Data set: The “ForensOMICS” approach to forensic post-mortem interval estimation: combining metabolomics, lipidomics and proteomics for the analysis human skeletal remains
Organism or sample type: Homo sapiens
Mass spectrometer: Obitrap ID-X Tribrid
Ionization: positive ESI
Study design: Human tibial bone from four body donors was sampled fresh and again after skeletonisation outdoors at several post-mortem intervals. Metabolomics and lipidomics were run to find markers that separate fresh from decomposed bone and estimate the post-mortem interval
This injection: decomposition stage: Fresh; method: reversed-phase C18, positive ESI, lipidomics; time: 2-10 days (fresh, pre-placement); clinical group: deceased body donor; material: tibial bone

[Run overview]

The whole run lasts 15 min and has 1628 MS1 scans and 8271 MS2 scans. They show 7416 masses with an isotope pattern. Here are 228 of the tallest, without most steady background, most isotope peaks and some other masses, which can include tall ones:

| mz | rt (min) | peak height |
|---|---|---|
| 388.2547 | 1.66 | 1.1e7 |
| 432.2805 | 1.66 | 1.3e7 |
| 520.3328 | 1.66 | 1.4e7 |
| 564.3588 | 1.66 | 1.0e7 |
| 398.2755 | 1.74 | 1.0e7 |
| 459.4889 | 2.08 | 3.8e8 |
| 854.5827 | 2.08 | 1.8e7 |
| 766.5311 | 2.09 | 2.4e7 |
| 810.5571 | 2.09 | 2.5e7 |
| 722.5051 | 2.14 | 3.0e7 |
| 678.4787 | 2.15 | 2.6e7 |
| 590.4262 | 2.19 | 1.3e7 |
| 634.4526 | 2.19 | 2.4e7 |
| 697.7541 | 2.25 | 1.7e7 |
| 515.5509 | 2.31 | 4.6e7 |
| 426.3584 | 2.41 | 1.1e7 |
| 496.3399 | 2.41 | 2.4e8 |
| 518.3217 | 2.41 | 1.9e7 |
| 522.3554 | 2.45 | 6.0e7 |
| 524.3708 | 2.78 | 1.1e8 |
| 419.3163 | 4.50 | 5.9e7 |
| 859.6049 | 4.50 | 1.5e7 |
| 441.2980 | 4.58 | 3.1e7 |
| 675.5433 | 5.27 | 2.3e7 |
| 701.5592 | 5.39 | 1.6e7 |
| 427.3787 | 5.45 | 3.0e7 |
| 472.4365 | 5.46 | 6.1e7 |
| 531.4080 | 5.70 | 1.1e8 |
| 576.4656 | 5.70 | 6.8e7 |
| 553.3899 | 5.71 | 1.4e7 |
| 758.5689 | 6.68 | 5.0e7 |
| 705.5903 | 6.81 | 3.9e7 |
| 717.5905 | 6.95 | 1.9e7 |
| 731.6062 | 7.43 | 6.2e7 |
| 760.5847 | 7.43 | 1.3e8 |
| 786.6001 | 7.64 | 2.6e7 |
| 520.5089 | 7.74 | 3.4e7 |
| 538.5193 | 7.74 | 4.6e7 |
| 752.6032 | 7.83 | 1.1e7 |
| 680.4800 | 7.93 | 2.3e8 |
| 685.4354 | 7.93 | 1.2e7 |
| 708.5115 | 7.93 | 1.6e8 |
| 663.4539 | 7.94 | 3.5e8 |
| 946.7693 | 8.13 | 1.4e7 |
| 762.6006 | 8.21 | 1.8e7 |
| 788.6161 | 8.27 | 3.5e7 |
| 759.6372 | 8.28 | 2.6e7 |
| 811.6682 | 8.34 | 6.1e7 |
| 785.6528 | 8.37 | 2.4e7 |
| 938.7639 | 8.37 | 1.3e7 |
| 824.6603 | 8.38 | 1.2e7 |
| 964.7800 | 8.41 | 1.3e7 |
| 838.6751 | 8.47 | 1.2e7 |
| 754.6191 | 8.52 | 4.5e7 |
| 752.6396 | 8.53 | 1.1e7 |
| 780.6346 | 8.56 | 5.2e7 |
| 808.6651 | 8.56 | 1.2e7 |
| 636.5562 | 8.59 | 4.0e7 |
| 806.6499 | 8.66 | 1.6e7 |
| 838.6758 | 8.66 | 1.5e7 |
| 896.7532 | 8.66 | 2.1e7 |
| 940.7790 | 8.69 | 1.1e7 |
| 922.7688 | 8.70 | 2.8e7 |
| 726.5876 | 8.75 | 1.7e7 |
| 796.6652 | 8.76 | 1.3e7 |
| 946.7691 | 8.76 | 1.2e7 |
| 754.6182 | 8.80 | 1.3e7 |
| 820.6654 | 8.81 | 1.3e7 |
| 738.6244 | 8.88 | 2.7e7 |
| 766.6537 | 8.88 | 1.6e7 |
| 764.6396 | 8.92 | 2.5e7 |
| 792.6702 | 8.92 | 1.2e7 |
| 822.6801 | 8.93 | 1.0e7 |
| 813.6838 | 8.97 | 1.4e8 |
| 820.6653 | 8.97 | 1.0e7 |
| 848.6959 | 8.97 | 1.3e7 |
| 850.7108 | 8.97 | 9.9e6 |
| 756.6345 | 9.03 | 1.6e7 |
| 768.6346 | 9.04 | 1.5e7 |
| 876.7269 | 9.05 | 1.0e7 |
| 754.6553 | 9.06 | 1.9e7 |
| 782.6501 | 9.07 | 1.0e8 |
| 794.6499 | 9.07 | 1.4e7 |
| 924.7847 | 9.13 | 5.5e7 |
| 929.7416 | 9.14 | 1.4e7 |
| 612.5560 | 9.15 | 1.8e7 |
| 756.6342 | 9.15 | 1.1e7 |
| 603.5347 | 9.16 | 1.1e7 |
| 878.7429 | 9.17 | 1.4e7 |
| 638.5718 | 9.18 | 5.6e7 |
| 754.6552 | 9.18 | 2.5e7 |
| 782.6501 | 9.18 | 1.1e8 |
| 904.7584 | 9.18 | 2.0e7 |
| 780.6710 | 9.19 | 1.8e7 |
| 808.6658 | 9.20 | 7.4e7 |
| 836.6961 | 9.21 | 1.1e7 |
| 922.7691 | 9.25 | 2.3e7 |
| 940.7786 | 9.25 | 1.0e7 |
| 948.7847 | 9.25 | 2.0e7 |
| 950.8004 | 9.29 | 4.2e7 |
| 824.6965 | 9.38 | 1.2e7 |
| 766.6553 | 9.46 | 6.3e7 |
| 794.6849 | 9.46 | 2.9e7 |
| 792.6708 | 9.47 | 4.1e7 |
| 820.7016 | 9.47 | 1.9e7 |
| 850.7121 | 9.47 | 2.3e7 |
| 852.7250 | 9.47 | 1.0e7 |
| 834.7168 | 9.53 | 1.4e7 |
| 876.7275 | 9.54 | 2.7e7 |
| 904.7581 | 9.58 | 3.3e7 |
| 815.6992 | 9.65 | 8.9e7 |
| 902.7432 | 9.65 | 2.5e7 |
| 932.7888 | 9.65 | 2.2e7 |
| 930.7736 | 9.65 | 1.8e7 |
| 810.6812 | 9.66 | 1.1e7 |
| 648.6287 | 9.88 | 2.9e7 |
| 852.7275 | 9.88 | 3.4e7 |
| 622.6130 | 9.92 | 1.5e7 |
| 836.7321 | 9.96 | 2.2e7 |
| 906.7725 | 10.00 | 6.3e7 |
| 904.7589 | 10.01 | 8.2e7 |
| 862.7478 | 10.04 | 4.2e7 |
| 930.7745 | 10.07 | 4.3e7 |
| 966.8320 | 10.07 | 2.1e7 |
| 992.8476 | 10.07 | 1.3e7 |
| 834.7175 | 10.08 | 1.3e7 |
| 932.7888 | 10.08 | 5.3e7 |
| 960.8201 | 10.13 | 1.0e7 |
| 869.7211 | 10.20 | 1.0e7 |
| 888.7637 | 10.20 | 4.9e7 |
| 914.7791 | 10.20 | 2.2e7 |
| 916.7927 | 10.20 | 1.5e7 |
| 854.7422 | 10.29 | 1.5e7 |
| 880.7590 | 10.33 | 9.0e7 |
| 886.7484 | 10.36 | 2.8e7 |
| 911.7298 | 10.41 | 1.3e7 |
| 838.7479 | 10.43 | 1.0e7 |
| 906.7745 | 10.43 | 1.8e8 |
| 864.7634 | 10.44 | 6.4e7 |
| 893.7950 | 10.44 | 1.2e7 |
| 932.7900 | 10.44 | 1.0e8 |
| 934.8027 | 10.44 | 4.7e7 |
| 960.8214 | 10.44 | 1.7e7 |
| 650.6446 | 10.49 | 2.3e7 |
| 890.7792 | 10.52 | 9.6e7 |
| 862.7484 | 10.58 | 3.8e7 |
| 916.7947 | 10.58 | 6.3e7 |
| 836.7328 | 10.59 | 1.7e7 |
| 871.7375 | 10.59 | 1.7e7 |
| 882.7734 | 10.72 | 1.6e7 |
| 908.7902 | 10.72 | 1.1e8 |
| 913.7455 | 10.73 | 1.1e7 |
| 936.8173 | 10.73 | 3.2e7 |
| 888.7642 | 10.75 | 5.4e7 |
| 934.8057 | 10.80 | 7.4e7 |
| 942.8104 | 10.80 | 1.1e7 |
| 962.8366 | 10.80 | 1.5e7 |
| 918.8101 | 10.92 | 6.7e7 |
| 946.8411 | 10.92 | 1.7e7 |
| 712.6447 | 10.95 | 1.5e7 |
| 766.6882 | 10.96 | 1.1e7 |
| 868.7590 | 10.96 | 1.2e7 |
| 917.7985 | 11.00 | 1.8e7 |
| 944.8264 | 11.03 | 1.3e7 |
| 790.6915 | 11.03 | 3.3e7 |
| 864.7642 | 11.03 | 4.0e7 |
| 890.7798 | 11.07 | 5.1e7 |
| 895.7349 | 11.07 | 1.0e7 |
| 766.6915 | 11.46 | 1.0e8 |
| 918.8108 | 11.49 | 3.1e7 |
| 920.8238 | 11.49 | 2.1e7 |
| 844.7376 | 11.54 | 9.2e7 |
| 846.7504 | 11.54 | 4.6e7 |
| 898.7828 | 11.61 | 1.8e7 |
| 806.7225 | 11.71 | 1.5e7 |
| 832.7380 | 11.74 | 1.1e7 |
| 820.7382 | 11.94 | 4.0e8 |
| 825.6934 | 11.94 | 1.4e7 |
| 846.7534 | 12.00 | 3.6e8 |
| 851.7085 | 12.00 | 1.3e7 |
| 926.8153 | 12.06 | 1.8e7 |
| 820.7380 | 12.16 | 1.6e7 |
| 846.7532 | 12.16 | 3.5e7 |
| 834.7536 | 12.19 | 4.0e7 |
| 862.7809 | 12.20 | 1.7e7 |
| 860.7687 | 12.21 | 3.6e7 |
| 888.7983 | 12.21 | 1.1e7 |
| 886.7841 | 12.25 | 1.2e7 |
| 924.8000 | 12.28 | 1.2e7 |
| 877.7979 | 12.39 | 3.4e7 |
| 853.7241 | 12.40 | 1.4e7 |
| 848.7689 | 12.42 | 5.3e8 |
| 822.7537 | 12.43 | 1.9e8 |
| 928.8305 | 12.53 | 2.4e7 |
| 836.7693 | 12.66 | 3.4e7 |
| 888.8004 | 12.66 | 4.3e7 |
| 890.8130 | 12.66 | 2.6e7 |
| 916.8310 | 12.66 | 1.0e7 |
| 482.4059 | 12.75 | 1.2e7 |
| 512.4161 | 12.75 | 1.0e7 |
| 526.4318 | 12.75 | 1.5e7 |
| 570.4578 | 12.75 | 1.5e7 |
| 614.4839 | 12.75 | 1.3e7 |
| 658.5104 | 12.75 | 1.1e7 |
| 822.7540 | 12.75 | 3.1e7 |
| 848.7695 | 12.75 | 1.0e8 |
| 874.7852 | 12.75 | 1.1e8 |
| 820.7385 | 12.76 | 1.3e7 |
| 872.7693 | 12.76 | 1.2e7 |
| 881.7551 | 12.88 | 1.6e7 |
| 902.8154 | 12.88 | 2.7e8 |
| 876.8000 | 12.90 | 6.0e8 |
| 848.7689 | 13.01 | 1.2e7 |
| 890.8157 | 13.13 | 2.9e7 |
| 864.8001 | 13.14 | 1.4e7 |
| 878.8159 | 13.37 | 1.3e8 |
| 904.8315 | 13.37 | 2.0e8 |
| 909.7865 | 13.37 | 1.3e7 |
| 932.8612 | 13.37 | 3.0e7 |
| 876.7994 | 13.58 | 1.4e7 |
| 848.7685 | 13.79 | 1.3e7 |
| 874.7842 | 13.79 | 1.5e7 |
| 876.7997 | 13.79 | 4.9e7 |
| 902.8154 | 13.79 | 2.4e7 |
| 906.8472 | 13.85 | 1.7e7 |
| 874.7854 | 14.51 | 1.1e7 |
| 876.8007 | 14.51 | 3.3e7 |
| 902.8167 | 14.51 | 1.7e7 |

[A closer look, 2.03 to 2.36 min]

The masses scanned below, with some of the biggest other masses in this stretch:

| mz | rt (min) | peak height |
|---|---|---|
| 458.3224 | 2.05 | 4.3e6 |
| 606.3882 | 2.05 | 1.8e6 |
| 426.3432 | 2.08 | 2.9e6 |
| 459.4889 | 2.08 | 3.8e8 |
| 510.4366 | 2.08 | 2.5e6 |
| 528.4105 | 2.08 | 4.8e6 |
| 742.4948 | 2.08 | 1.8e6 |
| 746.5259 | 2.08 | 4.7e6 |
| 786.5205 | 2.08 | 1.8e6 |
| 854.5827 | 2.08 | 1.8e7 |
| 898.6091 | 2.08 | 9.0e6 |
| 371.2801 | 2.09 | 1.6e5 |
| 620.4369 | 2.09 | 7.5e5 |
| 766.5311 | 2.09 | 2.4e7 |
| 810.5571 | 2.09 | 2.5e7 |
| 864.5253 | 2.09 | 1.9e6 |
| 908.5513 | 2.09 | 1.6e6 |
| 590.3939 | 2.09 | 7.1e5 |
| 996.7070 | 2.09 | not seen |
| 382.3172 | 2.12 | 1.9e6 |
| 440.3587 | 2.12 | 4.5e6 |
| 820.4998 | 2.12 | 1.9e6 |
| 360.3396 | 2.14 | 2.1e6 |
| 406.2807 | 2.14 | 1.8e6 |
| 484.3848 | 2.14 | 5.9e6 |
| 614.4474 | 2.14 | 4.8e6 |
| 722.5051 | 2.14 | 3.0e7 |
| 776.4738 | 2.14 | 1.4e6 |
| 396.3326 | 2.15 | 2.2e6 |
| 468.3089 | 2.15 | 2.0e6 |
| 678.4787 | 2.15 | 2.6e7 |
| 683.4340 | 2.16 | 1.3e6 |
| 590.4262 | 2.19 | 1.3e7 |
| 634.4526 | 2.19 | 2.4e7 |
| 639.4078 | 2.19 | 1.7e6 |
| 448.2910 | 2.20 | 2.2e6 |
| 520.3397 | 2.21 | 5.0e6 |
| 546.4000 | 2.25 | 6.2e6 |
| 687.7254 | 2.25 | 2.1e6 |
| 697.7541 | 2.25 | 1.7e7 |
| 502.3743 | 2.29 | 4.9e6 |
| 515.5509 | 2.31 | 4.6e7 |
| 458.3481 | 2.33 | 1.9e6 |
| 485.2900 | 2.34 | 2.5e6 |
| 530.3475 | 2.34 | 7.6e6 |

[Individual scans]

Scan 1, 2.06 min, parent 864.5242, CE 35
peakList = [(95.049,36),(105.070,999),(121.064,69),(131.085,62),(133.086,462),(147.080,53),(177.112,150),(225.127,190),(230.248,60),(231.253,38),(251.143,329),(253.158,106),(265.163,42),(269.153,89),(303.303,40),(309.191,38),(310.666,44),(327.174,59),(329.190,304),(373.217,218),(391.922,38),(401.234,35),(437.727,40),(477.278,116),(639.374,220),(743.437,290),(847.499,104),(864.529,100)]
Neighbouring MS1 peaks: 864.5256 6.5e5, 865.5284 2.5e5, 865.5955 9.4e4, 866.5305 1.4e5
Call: Neutral losses: NH3 to 847.499. Small ions: 131.085 C10H11+, 121.064 C8H9O+, 105.070 C8H9+. Formula: undetermined. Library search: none.

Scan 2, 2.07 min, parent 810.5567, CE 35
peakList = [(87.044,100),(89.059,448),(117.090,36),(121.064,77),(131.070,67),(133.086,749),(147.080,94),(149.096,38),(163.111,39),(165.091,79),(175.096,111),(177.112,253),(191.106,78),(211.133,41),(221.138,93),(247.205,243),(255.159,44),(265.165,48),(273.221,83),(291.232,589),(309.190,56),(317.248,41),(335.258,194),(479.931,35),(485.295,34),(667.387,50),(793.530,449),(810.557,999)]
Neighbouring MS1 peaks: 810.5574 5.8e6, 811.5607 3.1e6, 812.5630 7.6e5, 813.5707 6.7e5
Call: [M+NH4]+ of C41H76O14; a weak lead is CCCCCCCCCc1ccc(OCCOCCOCCOCCOCCOCCOCCOCCOCCOCCOCCOCCOCCO)cc1 or something close to it. (p = 0.52).
Fragment ions: 87.044: C4H7O2+; 89.059: C4H9O2+; 117.090: C6H13O2+; 121.064: C8H9O+; 131.070: C6H11O3+; 147.080: C10H11O+; 149.096: C10H13O+; 163.111: C11H15O+; 165.091: C10H13O2+; 175.096: C8H15O4+; 191.106: C12H15O2+; 211.133: C12H19O3+; 221.138: C10H21O5+; 247.205: C17H27O+; 255.159: C14H23O4+; 265.165: C12H25O6+; 273.221: C19H29O+; 291.232: C19H31O2+; 309.190: C14H29O7+; 317.248: C21H33O2+; 335.258: C21H35O3+; 485.295: C22H45O11+; 667.387: C32H59O14+; 793.530: C41H77O14+ (NH3 lost); 810.557: C41H80NO14+ (precursor)
Structure candidates for C41H76O14 [M+NH4]+, most likely first: CCCCCCCCCc1ccc(OCCOCCOCCOCCOCCOCCOCCOCCOCCOCCOCCOCCOCCO)cc1: 23%; CCCCCCC(C)(C)c1ccc(OCCOCCOCCOCCOCCOCCOCCOCCOCCOCCOCCOCCOCCO)cc1: 5%; CCC(C)CCC(CC)c1ccc(OCCOCCOCCOCCOCCOCCOCCOCCOCCOCCOCCOCCOCCO)cc1: 5%; CCCCCC(C)(CC)c1ccc(OCCOCCOCCOCCOCCOCCOCCOCCOCCOCCOCCOCCOCCO)cc1: 3%; not listed: 64%

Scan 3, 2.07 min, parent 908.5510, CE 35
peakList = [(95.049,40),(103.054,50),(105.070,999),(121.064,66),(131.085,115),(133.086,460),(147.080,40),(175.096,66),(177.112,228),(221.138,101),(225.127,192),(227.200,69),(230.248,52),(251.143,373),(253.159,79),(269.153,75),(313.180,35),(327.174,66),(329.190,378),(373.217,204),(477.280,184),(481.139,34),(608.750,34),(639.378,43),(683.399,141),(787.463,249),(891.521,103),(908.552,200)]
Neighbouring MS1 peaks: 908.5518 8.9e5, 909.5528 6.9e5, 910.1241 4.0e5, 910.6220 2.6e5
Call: Neutral losses: NH3 to 891.521. Small ions: 131.085 C10H11+, 121.064 C8H9O+, 105.070 C8H9+. Formula: undetermined. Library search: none.

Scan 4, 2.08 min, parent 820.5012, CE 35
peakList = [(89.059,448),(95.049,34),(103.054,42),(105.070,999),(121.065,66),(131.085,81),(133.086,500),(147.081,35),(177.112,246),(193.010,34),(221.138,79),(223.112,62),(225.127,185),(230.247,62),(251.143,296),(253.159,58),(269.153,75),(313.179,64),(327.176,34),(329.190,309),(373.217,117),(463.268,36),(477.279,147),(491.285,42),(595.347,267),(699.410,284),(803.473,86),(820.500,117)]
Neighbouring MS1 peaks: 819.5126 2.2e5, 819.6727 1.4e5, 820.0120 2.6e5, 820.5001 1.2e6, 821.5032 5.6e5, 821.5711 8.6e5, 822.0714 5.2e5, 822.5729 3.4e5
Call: Small ions: 131.085 C10H11+, 121.065 C8H9O+, 105.070 C8H9+, 89.059 C4H9O2+. Commonly read as 89.059 (polyethylene glycol unit), though other structures fit. Formula: undetermined. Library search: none.

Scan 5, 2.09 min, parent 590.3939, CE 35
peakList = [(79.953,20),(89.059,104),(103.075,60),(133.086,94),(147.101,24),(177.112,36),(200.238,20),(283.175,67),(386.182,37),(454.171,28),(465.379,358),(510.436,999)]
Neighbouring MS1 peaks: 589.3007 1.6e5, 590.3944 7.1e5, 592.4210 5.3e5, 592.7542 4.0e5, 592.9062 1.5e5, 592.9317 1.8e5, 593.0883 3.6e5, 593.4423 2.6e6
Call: Neutral losses: SO3 to 510.436. Small ions: 103.075 C5H11O2+, 89.059 C4H9O2+. Formula: undetermined. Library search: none.

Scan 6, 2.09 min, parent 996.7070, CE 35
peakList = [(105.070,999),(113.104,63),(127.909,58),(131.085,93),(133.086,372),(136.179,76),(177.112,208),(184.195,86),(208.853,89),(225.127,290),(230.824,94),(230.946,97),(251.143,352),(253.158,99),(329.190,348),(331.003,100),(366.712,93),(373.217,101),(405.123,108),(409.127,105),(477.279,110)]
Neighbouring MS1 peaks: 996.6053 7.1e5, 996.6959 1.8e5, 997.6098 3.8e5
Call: Small ions: 131.085 C10H11+, 105.070 C8H9+. Formula: undetermined. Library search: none.

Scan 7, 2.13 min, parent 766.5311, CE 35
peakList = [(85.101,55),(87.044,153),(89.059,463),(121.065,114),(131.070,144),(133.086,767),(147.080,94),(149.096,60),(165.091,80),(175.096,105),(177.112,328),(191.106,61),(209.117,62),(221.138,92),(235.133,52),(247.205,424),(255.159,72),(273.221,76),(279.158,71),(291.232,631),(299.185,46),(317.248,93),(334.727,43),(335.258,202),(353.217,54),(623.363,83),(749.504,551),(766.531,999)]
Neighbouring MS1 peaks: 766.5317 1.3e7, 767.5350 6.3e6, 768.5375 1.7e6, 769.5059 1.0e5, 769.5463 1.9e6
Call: Ion formula probably C39H76NO13+. (p = 0.59).
Fragment ions: 85.101: C6H13+; 87.044: C4H7O2+; 89.059: C4H9O2+; 121.065: C8H9O+; 131.070: C6H11O3+; 147.080: C10H11O+; 149.096: C10H13O+; 165.091: C10H13O2+; 175.096: C8H15O4+; 191.106: C12H15O2+; 209.117: C12H17O3+; 221.138: C10H21O5+; 235.133: C14H19O3+; 247.205: C17H27O+; 255.159: C14H23O4+; 273.221: C19H29O+; 279.158: C16H23O4+; 291.232: C19H31O2+; 299.185: C16H27O5+; 317.248: C21H33O2+; 335.258: C21H35O3+; 353.217: C16H33O8+; 623.363: C30H55O13+; 749.504: C39H73O13+ (NH3 lost); 766.531: C39H76NO13+ (precursor)
Structure candidates for C39H72O13 [M+NH4]+, most likely first: CCCCCCCCCc1ccc(OCCOCCOCCOCCOCCOCCOCCOCCOCCOCCOCCOCCO)cc1: 48%; not listed: 52%

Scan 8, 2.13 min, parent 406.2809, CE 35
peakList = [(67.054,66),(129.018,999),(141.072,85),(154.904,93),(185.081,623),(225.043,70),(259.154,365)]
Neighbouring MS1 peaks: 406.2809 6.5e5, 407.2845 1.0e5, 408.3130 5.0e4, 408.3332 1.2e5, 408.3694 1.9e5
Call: Ion C20H40NO7+, likely [M+NH4]+ of C20H36O7; structure open. (p = 0.98). Likely class: Carboxylic acids and derivatives.
Fragment ions: 67.054: C5H7+; 129.018: C5H5O4+; 185.081: C9H13O4+; 259.154: C13H23O5+
Structure candidates for C20H36O7 [M+NH4]+, most likely first: CCCCCCOC(=O)C(O)(CC(=O)OCCCC)CC(=O)OCCCC: 28%; CCCCCCOC(=O)CC(O)(CC(=O)OCCCC)C(=O)OCCCC (in silico): 15%; tributyl 2-ethoxypropane-1,2,3-tricarboxylate, CCCCOC(=O)CC(CC(=O)OCCCC)(OCC)C(=O)OCCCC: 4%; not listed: 53%

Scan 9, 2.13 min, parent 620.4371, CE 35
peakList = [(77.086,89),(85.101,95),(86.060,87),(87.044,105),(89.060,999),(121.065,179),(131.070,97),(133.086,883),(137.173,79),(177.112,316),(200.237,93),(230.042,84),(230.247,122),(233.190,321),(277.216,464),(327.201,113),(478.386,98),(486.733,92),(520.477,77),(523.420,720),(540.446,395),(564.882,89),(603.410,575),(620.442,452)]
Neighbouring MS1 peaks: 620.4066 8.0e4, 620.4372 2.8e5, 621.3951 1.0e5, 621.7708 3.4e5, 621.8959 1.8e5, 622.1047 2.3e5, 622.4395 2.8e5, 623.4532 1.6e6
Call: Ion formula probably C32H62NO10+. (p = 0.67).
Fragment ions: 85.101: C6H13+; 87.044: C4H7O2+; 89.060: C4H9O2+; 121.065: C8H9O+; 131.070: C6H11O3+; 200.237: C13H30N+; 230.247: C14H32NO+; 233.190: C16H25O+; 277.216: C18H29O2+; 327.201: C14H31O8+; 478.386: C29H52NO4+; 523.420: C28H59O8+ (C4H3NO2 lost); 603.410: C32H59O10+ (NH3 lost); 620.442: C32H62NO10+ (precursor)
Structure candidates for C32H58O10 [M+NH4]+, most likely first: Igepal CA, CC(C)(C)CC(C)(C)c1ccc(OCCOCCOCCOCCOCCOCCOCCOCCOCCO)cc1: 49%; CCCCCCCCc1ccc(OCCOCCOCCOCCOCCOCCOCCOCCOCCO)cc1: 4%; not listed: 47%

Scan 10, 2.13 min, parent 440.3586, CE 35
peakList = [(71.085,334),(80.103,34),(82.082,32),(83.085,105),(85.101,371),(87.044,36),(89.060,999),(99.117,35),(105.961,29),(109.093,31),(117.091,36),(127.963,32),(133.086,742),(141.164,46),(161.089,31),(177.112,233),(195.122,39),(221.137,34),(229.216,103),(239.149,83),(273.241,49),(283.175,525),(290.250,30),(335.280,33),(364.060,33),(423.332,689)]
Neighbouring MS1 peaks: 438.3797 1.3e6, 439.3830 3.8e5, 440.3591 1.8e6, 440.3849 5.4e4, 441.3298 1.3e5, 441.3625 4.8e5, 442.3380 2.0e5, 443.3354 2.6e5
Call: Ion C22H50NO7+, likely [M+NH4]+ of C22H46O7; structure open. (p = 0.97). Likely class: Organooxygen compounds.
Fragment ions: 71.085: C5H11+; 83.085: C6H11+; 85.101: C6H13+; 89.060: C4H9O2+; 141.164: C10H21+; 229.216: C14H29O2+; 239.149: C10H23O6+; 283.175: C12H27O7+; 423.332: C22H47O7+ (NH3 lost)
Structure candidates for C22H46O7 [M+NH4]+, most likely first: CCCCCCCCCCOCCOCCOCCOCCOCCOCCO: 45%; CC(C)CCCCCCCOCCOCCOCCOCCOCCOCCO: 6%; not listed: 49%

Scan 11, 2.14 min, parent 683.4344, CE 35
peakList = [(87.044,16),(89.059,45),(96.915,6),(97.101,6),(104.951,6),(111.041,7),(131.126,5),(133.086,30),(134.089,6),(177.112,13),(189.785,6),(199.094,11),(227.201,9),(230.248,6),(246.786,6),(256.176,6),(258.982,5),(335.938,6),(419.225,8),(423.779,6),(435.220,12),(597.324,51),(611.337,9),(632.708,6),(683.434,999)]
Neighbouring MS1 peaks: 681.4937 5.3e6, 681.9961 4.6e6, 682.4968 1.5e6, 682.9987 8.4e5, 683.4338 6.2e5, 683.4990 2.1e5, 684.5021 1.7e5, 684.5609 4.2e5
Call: Small ions: 97.101 C7H13+, 89.059 C4H9O2+, 87.044 C4H7O2+. Commonly read as 89.059 (polyethylene glycol unit), though other structures fit. Formula: undetermined. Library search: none. The spectrum may be mixed.

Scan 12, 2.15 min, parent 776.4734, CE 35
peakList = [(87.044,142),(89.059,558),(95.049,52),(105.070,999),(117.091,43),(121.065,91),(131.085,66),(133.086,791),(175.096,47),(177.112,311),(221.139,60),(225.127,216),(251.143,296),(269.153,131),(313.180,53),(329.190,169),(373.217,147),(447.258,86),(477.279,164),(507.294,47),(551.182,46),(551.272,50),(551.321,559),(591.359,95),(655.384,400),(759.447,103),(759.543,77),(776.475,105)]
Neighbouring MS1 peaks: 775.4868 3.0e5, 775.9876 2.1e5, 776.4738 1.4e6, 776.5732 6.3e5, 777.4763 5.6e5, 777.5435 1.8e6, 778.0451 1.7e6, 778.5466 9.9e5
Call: Neutral losses: NH3 to 759.447. Small ions: 131.085 C10H11+, 121.065 C8H9O+, 105.070 C8H9+, 95.049 C6H7O+, 89.059 C4H9O2+, 87.044 C4H7O2+. Commonly read as 89.059 (polyethylene glycol unit), though other structures fit. Formula: undetermined. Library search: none.

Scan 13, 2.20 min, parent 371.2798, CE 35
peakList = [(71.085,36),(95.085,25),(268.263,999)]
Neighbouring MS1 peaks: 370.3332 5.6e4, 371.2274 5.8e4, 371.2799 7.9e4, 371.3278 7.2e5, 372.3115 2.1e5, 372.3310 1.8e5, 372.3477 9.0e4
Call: Ion formula probably C21H39O5+. Another ion of the same compound would help confirm this. The spectrum may be mixed.

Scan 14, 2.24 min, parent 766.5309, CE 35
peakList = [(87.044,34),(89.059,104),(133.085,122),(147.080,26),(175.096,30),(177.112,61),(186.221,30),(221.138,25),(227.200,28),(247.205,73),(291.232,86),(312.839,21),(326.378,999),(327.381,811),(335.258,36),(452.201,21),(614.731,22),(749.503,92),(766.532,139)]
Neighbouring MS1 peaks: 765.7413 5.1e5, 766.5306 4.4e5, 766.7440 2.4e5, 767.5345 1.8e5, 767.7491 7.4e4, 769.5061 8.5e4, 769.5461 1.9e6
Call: Ion formula probably C39H76NO13+. (p = 0.58).
Fragment ions: 89.059: C4H9O2+; 247.205: C17H27O+; 291.232: C19H31O2+; 326.378: C22H48N+; 749.503: C39H73O13+ (NH3 lost); 766.532: C39H76NO13+ (precursor)

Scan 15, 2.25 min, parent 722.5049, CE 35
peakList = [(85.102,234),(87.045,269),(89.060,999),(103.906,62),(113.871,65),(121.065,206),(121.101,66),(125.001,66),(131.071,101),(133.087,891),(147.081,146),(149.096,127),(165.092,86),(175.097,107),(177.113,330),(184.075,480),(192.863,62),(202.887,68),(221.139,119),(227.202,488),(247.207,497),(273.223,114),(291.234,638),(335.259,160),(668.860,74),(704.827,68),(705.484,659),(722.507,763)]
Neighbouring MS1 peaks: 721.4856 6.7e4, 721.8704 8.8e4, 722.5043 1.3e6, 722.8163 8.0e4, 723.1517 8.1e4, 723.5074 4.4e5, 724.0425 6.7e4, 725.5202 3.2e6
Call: Small ions: 149.096 C10H13O+, 121.101 C9H13+, 89.060 C4H9O2+, 87.045 C4H7O2+, 85.102 C6H13+. Commonly read as 89.060 (polyethylene glycol unit), though other structures fit. Formula: undetermined. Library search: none.

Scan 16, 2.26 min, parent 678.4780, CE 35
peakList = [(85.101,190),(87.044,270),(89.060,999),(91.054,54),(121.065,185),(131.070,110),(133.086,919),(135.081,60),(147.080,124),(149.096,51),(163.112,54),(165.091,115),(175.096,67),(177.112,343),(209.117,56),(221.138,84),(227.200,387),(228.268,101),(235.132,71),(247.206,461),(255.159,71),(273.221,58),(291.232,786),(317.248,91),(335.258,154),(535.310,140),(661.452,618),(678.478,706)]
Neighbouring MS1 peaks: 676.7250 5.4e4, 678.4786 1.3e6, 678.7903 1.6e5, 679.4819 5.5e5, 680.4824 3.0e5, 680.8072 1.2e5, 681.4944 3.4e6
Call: [M+NH4]+ of C35H64O11; a weak lead is CCCCCCCCCc1ccc(OCCOCCOCCOCCOCCOCCOCCOCCOCCOCCO)cc1 or something close to it. (p = 0.52).
Fragment ions: 85.101: C6H13+; 87.044: C4H7O2+; 89.060: C4H9O2+; 91.054: C7H7+; 121.065: C8H9O+; 131.070: C6H11O3+; 135.081: C9H11O+; 147.080: C10H11O+; 149.096: C10H13O+; 163.112: C11H15O+; 165.091: C10H13O2+; 175.096: C8H15O4+; 209.117: C12H17O3+; 221.138: C10H21O5+; 227.200: C14H27O2+; 228.268: C15H34N+; 235.132: C14H19O3+; 247.206: C17H27O+; 255.159: C14H23O4+; 273.221: C19H29O+; 291.232: C19H31O2+; 317.248: C21H33O2+; 335.258: C21H35O3+; 535.310: C26H47O11+; 661.452: C35H65O11+ (NH3 lost); 678.478: C35H68NO11+ (precursor)
Structure candidates for C35H64O11 [M+NH4]+, most likely first: CCCCCCCCCc1ccc(OCCOCCOCCOCCOCCOCCOCCOCCOCCOCCO)cc1: 18%; CCCCCCC(C)(C)c1ccc(OCCOCCOCCOCCOCCOCCOCCOCCOCCOCCO)cc1: 14%; CC(C)CC(C)CC(C)c1ccc(OCCOCCOCCOCCOCCOCCOCCOCCOCCOCCO)cc1: 6%; not listed: 62%

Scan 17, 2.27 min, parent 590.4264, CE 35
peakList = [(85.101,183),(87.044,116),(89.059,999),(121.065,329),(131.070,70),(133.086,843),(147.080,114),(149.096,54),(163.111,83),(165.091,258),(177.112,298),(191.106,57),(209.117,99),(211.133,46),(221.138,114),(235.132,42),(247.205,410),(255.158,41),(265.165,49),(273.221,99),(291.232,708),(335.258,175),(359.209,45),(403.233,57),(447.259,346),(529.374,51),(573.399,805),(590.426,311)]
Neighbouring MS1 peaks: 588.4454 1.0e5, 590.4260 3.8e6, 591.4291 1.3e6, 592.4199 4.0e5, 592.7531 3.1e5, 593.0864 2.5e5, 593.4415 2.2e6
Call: [M+NH4]+ of C31H56O9; a weak lead is CCCCCCCCCc1ccc(OCCOCCOCCOCCOCCOCCOCCOCCO)cc1 or something close to it. (p = 0.52). Likely class: Phenol ethers.
Fragment ions: 85.101: C6H13+; 87.044: C4H7O2+; 121.065: C8H9O+; 131.070: C6H11O3+; 147.080: C10H11O+; 149.096: C10H13O+; 163.111: C11H15O+; 165.091: C10H13O2+; 191.106: C12H15O2+; 209.117: C12H17O3+; 211.133: C12H19O3+; 235.132: C14H19O3+; 247.205: C17H27O+; 255.158: C14H23O4+; 265.165: C12H25O6+; 273.221: C19H29O+; 291.232: C19H31O2+; 403.233: C20H35O8+; 447.259: C22H39O9+; 529.374: C29H53O8+ (C2H7NO lost); 573.399: C31H57O9+ (NH3 lost); 590.426: C31H60NO9+ (precursor)
Structure candidates for C31H56O9 [M+NH4]+, most likely first: CCCCCCCCCc1ccc(OCCOCCOCCOCCOCCOCCOCCOCCO)cc1: 30%; CCCCCCC(C)(C)c1ccc(OCCOCCOCCOCCOCCOCCOCCOCCO)cc1: 20%; not listed: 50%

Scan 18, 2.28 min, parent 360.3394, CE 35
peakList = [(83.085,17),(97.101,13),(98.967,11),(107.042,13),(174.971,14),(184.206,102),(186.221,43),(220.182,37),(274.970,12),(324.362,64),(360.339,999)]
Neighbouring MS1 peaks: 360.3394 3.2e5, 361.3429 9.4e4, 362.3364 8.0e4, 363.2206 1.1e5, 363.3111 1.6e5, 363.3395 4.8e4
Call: Neutral losses: HCl to 324.362. Small ions: 97.101 C7H13+, 83.085 C6H11+. Formula: undetermined. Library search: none.

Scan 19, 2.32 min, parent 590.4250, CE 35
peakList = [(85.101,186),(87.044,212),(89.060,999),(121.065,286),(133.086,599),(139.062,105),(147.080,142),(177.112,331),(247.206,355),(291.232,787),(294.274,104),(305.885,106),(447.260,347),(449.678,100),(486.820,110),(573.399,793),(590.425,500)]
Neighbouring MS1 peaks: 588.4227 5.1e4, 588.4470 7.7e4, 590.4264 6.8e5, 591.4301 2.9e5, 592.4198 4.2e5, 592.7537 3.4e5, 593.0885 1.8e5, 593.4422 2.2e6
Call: [M+NH4]+ of C31H56O9; a weak lead is CCCCCCCCCc1ccc(OCCOCCOCCOCCOCCOCCOCCOCCO)cc1 or something close to it. (p = 0.52). Likely class: Phenol ethers.
Fragment ions: 85.101: C6H13+; 87.044: C4H7O2+; 121.065: C8H9O+; 147.080: C10H11O+; 247.206: C17H27O+; 291.232: C19H31O2+; 573.399: C31H57O9+ (NH3 lost); 590.425: C31H60NO9+ (precursor)
Structure candidates for C31H56O9 [M+NH4]+, most likely first: CCCCCCCCCc1ccc(OCCOCCOCCOCCOCCOCCOCCOCCO)cc1: 42%; CCCCCCC(C)(C)c1ccc(OCCOCCOCCOCCOCCOCCOCCOCCO)cc1: 7%; CCC(C)CCC(CC)c1ccc(OCCOCCOCCOCCOCCOCCOCCOCCO)cc1: 3%; not listed: 48%

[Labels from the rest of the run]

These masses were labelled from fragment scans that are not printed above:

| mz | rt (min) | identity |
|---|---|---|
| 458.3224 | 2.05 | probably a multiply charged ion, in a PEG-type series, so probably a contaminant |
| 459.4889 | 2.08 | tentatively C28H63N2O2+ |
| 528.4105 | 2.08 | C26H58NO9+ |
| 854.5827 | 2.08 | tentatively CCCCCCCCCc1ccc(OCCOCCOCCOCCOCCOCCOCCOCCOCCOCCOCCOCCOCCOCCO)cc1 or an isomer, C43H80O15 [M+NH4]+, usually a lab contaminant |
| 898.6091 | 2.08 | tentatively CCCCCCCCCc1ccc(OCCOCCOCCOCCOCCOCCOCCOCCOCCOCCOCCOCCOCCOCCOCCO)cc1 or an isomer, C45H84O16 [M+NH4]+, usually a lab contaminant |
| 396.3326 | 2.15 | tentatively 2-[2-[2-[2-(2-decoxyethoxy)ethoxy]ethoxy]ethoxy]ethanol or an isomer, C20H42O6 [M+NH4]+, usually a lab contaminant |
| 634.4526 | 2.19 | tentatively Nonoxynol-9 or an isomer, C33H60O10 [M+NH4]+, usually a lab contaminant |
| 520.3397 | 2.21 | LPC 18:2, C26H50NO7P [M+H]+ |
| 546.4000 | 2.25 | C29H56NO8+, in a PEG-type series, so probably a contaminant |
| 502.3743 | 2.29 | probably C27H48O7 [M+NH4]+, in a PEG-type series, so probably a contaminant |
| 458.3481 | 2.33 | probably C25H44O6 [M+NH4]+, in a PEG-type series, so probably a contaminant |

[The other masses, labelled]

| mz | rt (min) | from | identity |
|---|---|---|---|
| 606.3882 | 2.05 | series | likely an ethoxylated polymer, one of a series 44.026 Da apart in neutral mass |
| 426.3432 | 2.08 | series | likely an ethoxylated polymer, one of a series 44.026 Da apart in neutral mass |
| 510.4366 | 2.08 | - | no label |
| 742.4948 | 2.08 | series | likely an ethoxylated polymer, one of a series 44.026 Da apart in neutral mass |
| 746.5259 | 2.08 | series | likely an ethoxylated polymer, one of a series 44.026 Da apart in neutral mass |
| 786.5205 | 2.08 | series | likely an ethoxylated polymer, one of a series 44.026 Da apart in neutral mass |
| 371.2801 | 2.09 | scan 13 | tentatively C21H39O5+ (the spectrum may be mixed) |
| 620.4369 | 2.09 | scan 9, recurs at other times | tentatively C32H62NO10+ (perhaps background, or a peak's tail) |
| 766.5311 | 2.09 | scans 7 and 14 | tentatively C39H76NO13+, in a PEG-type series, so probably a contaminant |
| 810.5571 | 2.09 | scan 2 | tentatively CCCCCCCCCc1ccc(OCCOCCOCCOCCOCCOCCOCCOCCOCCOCCOCCOCCOCCO)cc1 or an isomer, C41H76O14 [M+NH4]+, usually a lab contaminant |
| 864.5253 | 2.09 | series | likely an ethoxylated polymer, one of a series 44.026 Da apart in neutral mass |
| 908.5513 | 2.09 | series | likely an ethoxylated polymer, one of a series 44.026 Da apart in neutral mass |
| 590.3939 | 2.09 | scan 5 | no label |
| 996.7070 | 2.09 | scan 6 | no label |
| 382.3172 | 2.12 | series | likely an ethoxylated polymer, one of a series 44.026 Da apart in neutral mass |
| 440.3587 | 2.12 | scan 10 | probably C22H46O7 [M+NH4]+ |
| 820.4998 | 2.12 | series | likely an ethoxylated polymer, one of a series 44.026 Da apart in neutral mass |
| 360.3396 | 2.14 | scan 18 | no label |
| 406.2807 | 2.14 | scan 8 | probably C20H36O7 [M+NH4]+ |
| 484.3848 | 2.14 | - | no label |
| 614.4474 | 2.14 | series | likely an ethoxylated polymer, one of a series 44.026 Da apart in neutral mass |
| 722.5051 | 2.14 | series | likely an ethoxylated polymer, one of a series 44.026 Da apart in neutral mass |
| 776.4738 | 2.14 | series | likely an ethoxylated polymer, one of a series 44.026 Da apart in neutral mass |
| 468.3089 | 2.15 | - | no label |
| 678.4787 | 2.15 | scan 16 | tentatively CCCCCCCCCc1ccc(OCCOCCOCCOCCOCCOCCOCCOCCOCCOCCO)cc1 or an isomer, C35H64O11 [M+NH4]+, usually a lab contaminant |
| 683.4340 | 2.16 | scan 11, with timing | probably [M+Na]+ of the molecule that gives 678.4787 (C35H64O11), usually a lab contaminant |
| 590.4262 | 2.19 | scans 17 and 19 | tentatively CCCCCCCCCc1ccc(OCCOCCOCCOCCOCCOCCOCCOCCO)cc1 or an isomer, C31H56O9 [M+NH4]+, usually a lab contaminant |
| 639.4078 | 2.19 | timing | probably [M+Na]+ of the molecule that gives 634.4526 (tentatively Nonoxynol-9 or an isomer), usually a lab contaminant |
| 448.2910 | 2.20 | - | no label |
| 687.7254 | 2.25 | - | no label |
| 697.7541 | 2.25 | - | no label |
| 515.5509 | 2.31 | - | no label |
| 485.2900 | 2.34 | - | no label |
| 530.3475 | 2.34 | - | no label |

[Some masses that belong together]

- At 2.15 min, 2 masses probably come from one molecule, tentatively CCCCCCCCCc1ccc(OCCOCCOCCOCCOCCOCCOCCOCCOCCOCCO)cc1 or an isomer (C35H64O11), usually a lab contaminant: 678.4787 [M+NH4]+ and 683.4340 [M+Na]+.
- At 2.19 min, 2 masses probably come from one molecule, tentatively Nonoxynol-9 or an isomer (C33H60O10), usually a lab contaminant: 634.4526 [M+NH4]+ and 639.4078 [M+Na]+.